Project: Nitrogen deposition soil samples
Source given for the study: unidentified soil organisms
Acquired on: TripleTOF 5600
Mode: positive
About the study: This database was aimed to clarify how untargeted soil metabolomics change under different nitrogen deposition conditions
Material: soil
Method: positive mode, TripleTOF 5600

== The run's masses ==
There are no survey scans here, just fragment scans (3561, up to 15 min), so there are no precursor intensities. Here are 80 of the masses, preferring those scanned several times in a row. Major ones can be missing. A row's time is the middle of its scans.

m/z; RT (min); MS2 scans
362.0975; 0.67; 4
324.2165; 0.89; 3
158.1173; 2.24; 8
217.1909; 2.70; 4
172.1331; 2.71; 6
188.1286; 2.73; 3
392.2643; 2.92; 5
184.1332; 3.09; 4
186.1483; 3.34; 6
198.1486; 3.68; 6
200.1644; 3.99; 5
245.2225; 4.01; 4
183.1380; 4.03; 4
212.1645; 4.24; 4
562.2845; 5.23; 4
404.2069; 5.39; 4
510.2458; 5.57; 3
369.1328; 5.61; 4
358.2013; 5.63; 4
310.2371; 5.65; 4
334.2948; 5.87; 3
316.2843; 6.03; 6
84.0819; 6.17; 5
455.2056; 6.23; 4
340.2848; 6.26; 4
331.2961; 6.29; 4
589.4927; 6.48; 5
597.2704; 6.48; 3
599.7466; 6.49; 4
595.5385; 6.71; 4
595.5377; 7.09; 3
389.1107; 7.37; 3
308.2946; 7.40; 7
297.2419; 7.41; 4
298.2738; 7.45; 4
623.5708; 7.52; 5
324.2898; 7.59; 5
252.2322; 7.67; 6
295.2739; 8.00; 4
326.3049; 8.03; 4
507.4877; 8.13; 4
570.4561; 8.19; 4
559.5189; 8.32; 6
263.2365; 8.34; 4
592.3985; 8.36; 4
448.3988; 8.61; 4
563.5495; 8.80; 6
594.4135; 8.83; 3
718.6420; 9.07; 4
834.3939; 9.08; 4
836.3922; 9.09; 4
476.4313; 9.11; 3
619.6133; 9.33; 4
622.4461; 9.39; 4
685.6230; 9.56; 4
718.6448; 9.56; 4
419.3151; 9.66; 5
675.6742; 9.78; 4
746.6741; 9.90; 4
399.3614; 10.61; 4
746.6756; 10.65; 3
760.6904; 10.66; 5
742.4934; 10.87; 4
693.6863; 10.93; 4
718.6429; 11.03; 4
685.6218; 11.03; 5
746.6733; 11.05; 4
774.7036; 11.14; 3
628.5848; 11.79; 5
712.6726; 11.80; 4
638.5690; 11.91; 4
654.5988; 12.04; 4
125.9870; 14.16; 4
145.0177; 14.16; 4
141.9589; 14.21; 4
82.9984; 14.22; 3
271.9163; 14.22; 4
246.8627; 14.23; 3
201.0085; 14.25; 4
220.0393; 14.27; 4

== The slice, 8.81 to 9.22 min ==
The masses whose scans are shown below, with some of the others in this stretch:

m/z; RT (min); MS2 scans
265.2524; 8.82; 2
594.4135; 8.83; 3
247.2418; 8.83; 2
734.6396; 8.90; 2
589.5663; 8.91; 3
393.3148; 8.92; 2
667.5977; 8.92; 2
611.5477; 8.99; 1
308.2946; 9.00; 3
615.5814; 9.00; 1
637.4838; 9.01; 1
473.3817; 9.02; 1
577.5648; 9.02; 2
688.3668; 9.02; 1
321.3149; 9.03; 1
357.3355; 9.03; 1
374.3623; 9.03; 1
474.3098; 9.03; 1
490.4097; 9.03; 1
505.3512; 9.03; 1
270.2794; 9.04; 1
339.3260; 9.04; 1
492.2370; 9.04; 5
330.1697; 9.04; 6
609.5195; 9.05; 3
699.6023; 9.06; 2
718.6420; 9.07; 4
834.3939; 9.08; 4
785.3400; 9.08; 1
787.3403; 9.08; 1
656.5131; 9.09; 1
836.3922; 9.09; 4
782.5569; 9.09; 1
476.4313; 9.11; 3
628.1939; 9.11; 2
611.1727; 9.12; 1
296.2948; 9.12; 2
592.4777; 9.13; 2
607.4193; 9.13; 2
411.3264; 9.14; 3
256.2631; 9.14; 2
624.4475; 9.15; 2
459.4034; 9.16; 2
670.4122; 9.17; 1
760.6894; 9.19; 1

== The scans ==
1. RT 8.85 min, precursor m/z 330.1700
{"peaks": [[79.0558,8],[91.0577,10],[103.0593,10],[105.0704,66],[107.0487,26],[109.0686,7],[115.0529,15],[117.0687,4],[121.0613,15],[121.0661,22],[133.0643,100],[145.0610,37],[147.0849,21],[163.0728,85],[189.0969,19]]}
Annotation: Best ion formula, uncertain: C19H24NO4+. This ion alone may not settle the call. (p = 0.84).
Assigned peaks:
133.0643: C9H9O+
121.0661: C8H9O+
115.0529: C9H7+
107.0487: C7H7O+
105.0704: C8H9+
79.0558: C6H7+

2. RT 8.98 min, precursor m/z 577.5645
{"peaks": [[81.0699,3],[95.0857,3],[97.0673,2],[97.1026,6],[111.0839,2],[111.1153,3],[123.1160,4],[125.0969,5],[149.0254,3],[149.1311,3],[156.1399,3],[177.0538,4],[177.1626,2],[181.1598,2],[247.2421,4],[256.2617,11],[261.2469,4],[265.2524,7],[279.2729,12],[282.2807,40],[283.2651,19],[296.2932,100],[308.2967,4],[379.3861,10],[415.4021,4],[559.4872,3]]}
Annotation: Best ion formula, uncertain: C37H73N2O2+. (p = 0.54).
Assigned peaks:
308.2967: C20H38NO+
296.2932: C19H38NO+
283.2651: C18H35O2+
282.2807: C18H36NO+
265.2524: C18H33O+
256.2617: C16H34NO+
247.2421: C18H31+
125.0969: C8H13O+
123.1160: C9H15+
97.1026: C7H13+

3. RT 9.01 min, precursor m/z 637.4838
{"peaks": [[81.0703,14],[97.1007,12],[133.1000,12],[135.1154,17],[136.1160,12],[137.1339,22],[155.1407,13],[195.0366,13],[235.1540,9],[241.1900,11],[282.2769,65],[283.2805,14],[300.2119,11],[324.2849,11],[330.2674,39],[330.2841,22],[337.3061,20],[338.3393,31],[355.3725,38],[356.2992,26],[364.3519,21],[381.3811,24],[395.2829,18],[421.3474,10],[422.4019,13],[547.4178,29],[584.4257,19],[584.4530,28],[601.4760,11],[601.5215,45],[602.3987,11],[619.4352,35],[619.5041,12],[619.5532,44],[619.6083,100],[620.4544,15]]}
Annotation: Precursor loses NH3 to 620.4544. Small ions: 137.1339 C10H17+, 97.1007 C7H13+, 81.0703 C6H9+.

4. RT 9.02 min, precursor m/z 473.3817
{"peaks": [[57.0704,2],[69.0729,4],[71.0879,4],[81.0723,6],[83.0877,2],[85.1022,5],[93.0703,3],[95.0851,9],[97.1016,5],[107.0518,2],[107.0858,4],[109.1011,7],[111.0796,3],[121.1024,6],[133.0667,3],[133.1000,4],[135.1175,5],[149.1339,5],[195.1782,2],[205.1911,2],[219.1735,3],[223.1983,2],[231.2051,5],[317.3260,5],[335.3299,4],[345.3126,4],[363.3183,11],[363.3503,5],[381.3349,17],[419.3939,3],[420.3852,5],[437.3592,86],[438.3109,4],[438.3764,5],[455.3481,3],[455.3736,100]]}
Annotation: Likely the lipid MG 24:1;O2 (C27H52O6, [M+H]+). (p = 0.72).
Assigned peaks:
455.3736: C27H51O5+ loss of H2O
437.3592: C27H49O4+ loss of 2 H2O
381.3349: C24H45O3+ loss of C3H8O3
345.3126: C24H41O+
149.1339: C11H17+
135.1175: C10H15+
121.1024: C9H13+
109.1011: C8H13+
107.0858: C8H11+
97.1016: C7H13+
95.0851: C7H11+
85.1022: C6H13+

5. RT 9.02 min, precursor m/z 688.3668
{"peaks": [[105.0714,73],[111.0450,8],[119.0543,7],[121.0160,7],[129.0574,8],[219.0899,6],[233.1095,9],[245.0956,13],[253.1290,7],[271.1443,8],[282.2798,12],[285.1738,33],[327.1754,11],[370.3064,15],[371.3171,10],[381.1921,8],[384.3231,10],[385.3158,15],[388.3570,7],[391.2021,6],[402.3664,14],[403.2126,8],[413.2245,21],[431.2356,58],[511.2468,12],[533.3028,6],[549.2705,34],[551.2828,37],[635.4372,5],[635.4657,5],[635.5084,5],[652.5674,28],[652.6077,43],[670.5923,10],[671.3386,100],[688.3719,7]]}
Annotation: Formula candidates: C30H59NO14P+, score 0.11; C32H54N3O13+, score 0.09; C35H55NNaO11+, score 0.09. Precursor loses NH3 to 671.3386.

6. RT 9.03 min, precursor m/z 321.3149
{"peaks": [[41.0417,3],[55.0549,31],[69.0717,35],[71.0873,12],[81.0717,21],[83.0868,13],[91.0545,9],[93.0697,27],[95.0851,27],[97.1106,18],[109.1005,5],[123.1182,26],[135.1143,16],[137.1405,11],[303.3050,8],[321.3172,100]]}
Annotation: Best ion formula, uncertain: C22H41O+. (p = 0.87).
Chance of each structure for C22H40O [M+H]+:
docosa-6,15-dien-2-one, CCCCCCC=CCCCCCCCC=CCCCC(C)=O (0.05)
other (0.95)
Assigned peaks:
321.3172: precursor
303.3050: C22H39+ loss of H2O
123.1182: C9H15+
109.1005: C8H13+
95.0851: C7H11+
93.0697: C7H9+
91.0545: C7H7+
83.0868: C6H11+
55.0549: C4H7+

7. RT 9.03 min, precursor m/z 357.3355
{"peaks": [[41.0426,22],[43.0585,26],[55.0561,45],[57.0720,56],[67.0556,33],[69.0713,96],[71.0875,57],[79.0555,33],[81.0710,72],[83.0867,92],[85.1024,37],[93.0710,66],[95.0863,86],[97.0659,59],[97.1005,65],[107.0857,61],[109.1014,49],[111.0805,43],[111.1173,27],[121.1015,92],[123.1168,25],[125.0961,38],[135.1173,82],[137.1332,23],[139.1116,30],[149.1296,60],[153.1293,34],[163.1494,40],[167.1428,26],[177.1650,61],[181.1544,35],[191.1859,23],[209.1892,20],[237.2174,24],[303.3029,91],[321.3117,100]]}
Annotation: Level 3: related to the [M+H]+ ion of 16-hydroxypalmitic acid, O=C(O)CCCCCCCCCCCCCCCO, with +C6H12 (+84.0939 Da). That gives C22H44O3 ([M+H]+). Probably C6H12 more (longer chain); the site is not known. Treat the relationship as a lead only.
Assigned peaks:
321.3117: C22H41O+ loss of 2 H2O
303.3029: C22H39+ loss of 3 H2O
177.1650: C13H21+
167.1428: C11H19O+
163.1494: C12H19+
139.1116: C9H15O+
137.1332: C10H17+
135.1173: C10H15+
125.0961: C8H13O+
123.1168: C9H15+
121.1015: C9H13+
111.1173: C8H15+
111.0805: C7H11O+
109.1014: C8H13+
107.0857: C8H11+
97.1005: C7H13+
97.0659: C6H9O+
95.0863: C7H11+
93.0710: C7H9+
85.1024: C6H13+
83.0867: C6H11+
81.0710: C6H9+
79.0555: C6H7+
69.0713: C5H9+
67.0556: C5H7+

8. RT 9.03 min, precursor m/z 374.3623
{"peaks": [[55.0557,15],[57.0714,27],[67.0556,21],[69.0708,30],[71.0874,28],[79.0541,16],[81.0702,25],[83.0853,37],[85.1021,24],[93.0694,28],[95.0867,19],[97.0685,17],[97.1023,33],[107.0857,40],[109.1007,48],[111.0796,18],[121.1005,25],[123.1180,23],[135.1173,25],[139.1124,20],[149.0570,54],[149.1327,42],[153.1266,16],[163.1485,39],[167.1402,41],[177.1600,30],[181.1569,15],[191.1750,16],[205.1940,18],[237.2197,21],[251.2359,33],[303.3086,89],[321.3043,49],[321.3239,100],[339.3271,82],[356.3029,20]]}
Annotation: Elutes with scan 7, and the two masses fit one molecule, C22H44O3, as [M+H]+ there and [M+NH4]+ here. That would make the ion C22H48NO3+.
Assigned peaks:
339.3271: C22H43O2+ loss of H2O + NH3
205.1940: C15H25+
181.1569: C12H21O+
163.1485: C12H19+
153.1266: C10H17O+
149.1327: C11H17+
139.1124: C9H15O+
135.1173: C10H15+
123.1180: C9H15+
121.1005: C9H13+
111.0796: C7H11O+
109.1007: C8H13+
107.0857: C8H11+
97.1023: C7H13+
95.0867: C7H11+
93.0694: C7H9+
85.1021: C6H13+
83.0853: C6H11+
81.0702: C6H9+
79.0541: C6H7+
69.0708: C5H9+
67.0556: C5H7+
57.0714: C4H9+
55.0557: C4H7+

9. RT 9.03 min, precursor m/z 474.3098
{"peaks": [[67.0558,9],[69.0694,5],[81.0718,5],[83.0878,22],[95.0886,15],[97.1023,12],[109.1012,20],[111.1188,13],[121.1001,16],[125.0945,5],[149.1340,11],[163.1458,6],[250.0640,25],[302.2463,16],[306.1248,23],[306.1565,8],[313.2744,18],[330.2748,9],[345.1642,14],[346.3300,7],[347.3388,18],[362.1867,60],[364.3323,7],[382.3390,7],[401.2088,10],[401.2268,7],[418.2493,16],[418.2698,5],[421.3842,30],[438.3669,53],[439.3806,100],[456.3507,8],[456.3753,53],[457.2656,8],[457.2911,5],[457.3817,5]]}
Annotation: Best ion formula, uncertain: C28H45NO3P+. A better scan would help confirm this. Some main peaks are unassigned, so the spectrum may be mixed.

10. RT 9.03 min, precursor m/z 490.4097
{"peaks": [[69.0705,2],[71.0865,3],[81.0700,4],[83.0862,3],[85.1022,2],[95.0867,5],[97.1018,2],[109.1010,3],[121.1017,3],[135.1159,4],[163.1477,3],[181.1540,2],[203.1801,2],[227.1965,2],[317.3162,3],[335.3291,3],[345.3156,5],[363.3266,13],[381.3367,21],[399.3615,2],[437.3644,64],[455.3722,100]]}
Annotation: Appears at about the same time as scan 4, and the two masses fit one molecule, C27H52O6, as [M+H]+ there and [M+NH4]+ here. Tentatively the lipid MG 24:1;O2 (C27H52O6, [M+NH4]+). (p = 0.54).
Assigned peaks:
455.3722: C27H51O5+ loss of H2O + NH3
437.3644: C27H49O4+ loss of 2 H2O + NH3
381.3367: C24H45O3+
363.3266: C24H43O2+
345.3156: C24H41O+
95.0867: C7H11+
81.0700: C6H9+

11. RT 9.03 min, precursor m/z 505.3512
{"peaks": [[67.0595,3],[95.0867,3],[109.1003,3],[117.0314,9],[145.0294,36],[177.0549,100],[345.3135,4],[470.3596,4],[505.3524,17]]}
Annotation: Ion C30H49O6+, likely [M+H]+ of C30H48O6; structure open. (p = 0.98). Likely class: Cinnamic acids and derivatives.
Chance of each structure:
COc1cc(C=CC(=O)OCCCCCCCCCCCCCCCCCCCC(=O)O)ccc1O as [M+H]+ (in silico) (0.19)
CCCCCCCCCCCCCCCCC(O)C(O)C(O)COC(=O)C=Cc1ccc(O)c(OC)c1 as [M+H-H2O]+ (0.04)
other (0.77)
Assigned peaks:
505.3524: precursor
177.0549: C10H9O3+
145.0294: C9H5O2+

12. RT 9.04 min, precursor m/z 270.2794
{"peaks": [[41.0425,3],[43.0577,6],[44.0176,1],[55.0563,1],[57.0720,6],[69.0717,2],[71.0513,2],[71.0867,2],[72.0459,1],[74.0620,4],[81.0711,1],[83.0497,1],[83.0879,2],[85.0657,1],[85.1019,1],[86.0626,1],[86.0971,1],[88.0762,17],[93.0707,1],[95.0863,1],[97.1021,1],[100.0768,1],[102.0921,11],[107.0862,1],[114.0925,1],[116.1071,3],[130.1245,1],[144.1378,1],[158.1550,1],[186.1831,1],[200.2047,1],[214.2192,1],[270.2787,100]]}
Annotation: [M+H]+ of C17H35NO; a weak lead is Heptadecanamide, CCCCCCCCCCCCCCCCC(N)=O or something close to it. (p = 0.56). Likely class: Fatty Acyls.
Assigned peaks:
270.2787: precursor
158.1550: C9H20NO+
144.1378: C8H18NO+
116.1071: C6H14NO+
114.0925: C6H12NO+
107.0862: C8H11+
102.0921: C5H12NO+
100.0768: C5H10NO+
97.1021: C7H13+
95.0863: C7H11+
88.0762: C4H10NO+
85.1019: C6H13+
85.0657: C5H9O+
81.0711: C6H9+
72.0459: C3H6NO+
71.0867: C5H11+

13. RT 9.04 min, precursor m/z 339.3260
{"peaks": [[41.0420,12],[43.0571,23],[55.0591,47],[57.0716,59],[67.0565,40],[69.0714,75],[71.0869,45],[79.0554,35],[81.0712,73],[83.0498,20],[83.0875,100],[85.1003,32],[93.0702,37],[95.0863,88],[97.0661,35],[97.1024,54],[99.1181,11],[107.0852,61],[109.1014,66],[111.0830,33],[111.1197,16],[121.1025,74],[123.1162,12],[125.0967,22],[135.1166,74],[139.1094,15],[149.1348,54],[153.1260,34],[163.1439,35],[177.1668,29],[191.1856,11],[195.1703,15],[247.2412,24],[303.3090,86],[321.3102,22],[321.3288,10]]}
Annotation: Comes out with scan 7, and together they fit one molecule, C22H44O3, as [M+H]+ there and [M+H-H2O]+ here. That would make the ion C22H43O2+.
Assigned peaks:
153.1260: C10H17O+
135.1166: C10H15+
125.0967: C8H13O+
123.1162: C9H15+
121.1025: C9H13+
109.1014: C8H13+
107.0852: C8H11+
99.1181: C7H15+
97.1024: C7H13+
97.0661: C6H9O+
95.0863: C7H11+
93.0702: C7H9+
85.1003: C6H13+
83.0498: C5H7O+
81.0712: C6H9+
79.0554: C6H7+
71.0869: C5H11+
69.0714: C5H9+

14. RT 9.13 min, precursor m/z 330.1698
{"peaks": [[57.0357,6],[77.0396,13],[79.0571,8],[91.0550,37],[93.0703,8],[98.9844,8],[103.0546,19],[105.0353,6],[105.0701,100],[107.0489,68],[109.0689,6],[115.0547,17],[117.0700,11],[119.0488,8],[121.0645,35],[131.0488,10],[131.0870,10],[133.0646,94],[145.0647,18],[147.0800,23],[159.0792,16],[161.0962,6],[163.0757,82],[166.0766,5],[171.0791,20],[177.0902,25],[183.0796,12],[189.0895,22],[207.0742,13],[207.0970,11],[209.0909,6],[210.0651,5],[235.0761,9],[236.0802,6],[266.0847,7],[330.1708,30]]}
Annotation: [M+NH4]+ of C19H20O4; a weak lead is c1cc(OCC2CO2)ccc1Cc1ccc(OCC2CO2)cc1 or something close to it. (p = 0.56). Likely class: Benzene and substituted derivatives.
Chance of each structure for C19H20O4 [M+NH4]+:
c1cc(OCC2CO2)ccc1Cc1ccc(OCC2CO2)cc1 (0.30)
c1ccc(OCC2CO2)c(Cc2ccccc2OCC2CO2)c1 (0.12)
c1ccc(OCC2CO2)c(Cc2ccc(OCC3CO3)cc2)c1 (0.07)
other (0.51)
Assigned peaks:
330.1708: precursor
235.0761: C16H11O2+
189.0895: C12H13O2+
183.0796: C13H11O+
177.0902: C11H13O2+
171.0791: C12H11O+
163.0757: C10H11O2+
161.0962: C11H13O+
159.0792: C11H11O+
147.0800: C10H11O+
145.0647: C10H9O+
133.0646: C9H9O+
131.0870: C10H11+
131.0488: C9H7O+
121.0645: C8H9O+
119.0488: C8H7O+
117.0700: C9H9+
115.0547: C9H7+
107.0489: C7H7O+
105.0701: C8H9+
103.0546: C8H7+
93.0703: C7H9+
91.0550: C7H7+
77.0396: C6H5+

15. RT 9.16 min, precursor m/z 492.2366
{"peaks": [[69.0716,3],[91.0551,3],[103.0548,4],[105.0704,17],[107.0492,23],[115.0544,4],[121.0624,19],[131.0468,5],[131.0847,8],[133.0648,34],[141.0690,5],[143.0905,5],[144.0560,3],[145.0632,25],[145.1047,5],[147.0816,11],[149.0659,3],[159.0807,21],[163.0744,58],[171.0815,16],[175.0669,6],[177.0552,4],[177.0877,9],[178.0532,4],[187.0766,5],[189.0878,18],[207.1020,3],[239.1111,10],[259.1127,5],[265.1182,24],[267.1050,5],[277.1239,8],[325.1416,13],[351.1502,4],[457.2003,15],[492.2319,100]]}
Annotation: Precursor loses H2O + NH3 to 457.2003. Small ions: 105.0704 C8H9+, 103.0548 C8H7+.

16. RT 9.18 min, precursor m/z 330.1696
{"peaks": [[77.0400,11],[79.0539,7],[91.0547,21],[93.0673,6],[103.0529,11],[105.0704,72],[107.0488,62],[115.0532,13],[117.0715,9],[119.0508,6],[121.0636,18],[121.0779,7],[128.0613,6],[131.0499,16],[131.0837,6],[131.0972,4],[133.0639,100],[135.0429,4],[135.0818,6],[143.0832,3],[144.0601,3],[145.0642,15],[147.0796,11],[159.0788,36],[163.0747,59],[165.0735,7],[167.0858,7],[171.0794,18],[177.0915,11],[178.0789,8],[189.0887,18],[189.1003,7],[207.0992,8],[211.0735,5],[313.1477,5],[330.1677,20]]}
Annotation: [M+NH4]+ of C19H20O4; a weak lead is c1cc(OCC2CO2)ccc1Cc1ccc(OCC2CO2)cc1 or something close to it. (p = 0.56). Likely class: Benzene and substituted derivatives.
Chance of each structure for C19H20O4 [M+NH4]+:
c1cc(OCC2CO2)ccc1Cc1ccc(OCC2CO2)cc1 (0.30)
c1ccc(OCC2CO2)c(Cc2ccccc2OCC2CO2)c1 (0.12)
c1ccc(OCC2CO2)c(Cc2ccc(OCC3CO3)cc2)c1 (0.07)
other (0.51)
Assigned peaks:
330.1677: precursor
211.0735: C14H11O2+
177.0915: C11H13O2+
171.0794: C12H11O+
167.0858: C13H11+
163.0747: C10H11O2+
159.0788: C11H11O+
147.0796: C10H11O+
145.0642: C10H9O+
135.0818: C9H11O+
135.0429: C8H7O2+
133.0639: C9H9O+
131.0499: C9H7O+
121.0636: C8H9O+
119.0508: C8H7O+
117.0715: C9H9+
115.0532: C9H7+
107.0488: C7H7O+
105.0704: C8H9+
103.0529: C8H7+
91.0547: C7H7+
79.0539: C6H7+
77.0400: C6H5+

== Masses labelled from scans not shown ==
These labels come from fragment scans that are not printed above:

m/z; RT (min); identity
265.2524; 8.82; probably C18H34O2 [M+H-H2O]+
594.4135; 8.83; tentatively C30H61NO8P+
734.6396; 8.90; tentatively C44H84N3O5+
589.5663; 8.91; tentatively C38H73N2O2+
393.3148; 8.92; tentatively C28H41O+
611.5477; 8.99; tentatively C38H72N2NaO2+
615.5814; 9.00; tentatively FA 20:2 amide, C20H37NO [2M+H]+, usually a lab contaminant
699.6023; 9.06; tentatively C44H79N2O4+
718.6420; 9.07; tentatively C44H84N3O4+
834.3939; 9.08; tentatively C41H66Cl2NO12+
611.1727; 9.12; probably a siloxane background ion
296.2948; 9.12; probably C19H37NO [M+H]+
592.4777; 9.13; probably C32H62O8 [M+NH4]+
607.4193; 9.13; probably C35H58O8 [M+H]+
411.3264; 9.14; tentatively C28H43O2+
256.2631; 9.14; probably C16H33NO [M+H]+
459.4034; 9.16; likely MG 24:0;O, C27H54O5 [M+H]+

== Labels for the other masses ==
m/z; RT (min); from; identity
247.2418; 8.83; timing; probably [M+H-2H2O]+ of the molecule that gives 265.2524 (C18H34O2)
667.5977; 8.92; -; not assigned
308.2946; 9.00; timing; probably [M+H]+ of the molecule that gives 615.5814 (tentatively FA 20:2 amide), usually a lab contaminant
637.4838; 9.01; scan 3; not assigned
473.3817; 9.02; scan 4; likely MG 24:1;O2, C27H52O6 [M+H]+
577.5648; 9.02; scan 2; tentatively C37H73N2O2+
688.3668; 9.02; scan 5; not assigned
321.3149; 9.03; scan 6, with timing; probably [M+H-2H2O]+ of the molecule that gives 357.3355 (C22H44O3)
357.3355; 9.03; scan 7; probably C22H44O3 [M+H]+
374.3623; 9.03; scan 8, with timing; probably [M+NH4]+ of the molecule that gives 357.3355 (C22H44O3)
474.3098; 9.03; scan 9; tentatively C28H45NO3P+ (the spectrum may be mixed)
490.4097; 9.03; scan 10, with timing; probably [M+NH4]+ of the molecule that gives 473.3817 (likely MG 24:1;O2)
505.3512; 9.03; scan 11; probably C30H48O6 [M+H]+
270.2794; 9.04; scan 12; tentatively Heptadecanamide or an isomer, C17H35NO [M+H]+, usually a lab contaminant
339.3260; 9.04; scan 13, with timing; probably [M+H-H2O]+ of the molecule that gives 357.3355 (C22H44O3)
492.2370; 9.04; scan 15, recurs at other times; not assigned (perhaps background, or a peak's tail)
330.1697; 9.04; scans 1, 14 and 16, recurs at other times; tentatively c1cc(OCC2CO2)ccc1Cc1ccc(OCC2CO2)cc1 or an isomer, C19H20O4 [M+NH4]+, usually a lab contaminant (perhaps background, or a peak's tail)
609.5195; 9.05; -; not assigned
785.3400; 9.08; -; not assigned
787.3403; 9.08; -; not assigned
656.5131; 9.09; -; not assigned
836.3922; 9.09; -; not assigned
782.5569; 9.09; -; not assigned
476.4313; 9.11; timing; probably [M+NH4]+ of the molecule that gives 459.4034 (likely MG 24:0;O)
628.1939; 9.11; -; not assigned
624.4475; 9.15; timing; probably [M+NH4]+ of the molecule that gives 607.4193 (C35H58O8)
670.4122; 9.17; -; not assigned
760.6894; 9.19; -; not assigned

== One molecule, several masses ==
- At 8.82 min, 2 masses probably come from one molecule, C18H34O2: 265.2524 [M+H-H2O]+ and 247.2418 [M+H-2H2O]+.
- At 9.00 min, 2 masses probably come from one molecule, tentatively FA 20:2 amide (C20H37NO), usually a lab contaminant: 615.5814 [2M+H]+ and 308.2946 [M+H]+.
- At 9.02 min, 2 masses probably come from one molecule, likely MG 24:1;O2 (C27H52O6): 473.3817 [M+H]+ and 490.4097 [M+NH4]+.
- At 9.03 min, 4 masses probably come from one molecule, C22H44O3: 357.3355 [M+H]+, 374.3623 [M+NH4]+, 339.3260 [M+H-H2O]+ and 321.3149 [M+H-2H2O]+.
- At 9.13 min, 2 masses probably come from one molecule, C35H58O8: 607.4193 [M+H]+ and 624.4475 [M+NH4]+.
- At 9.16 min, 2 masses probably come from one molecule, likely MG 24:0;O (C27H54O5): 459.4034 [M+H]+ and 476.4313 [M+NH4]+.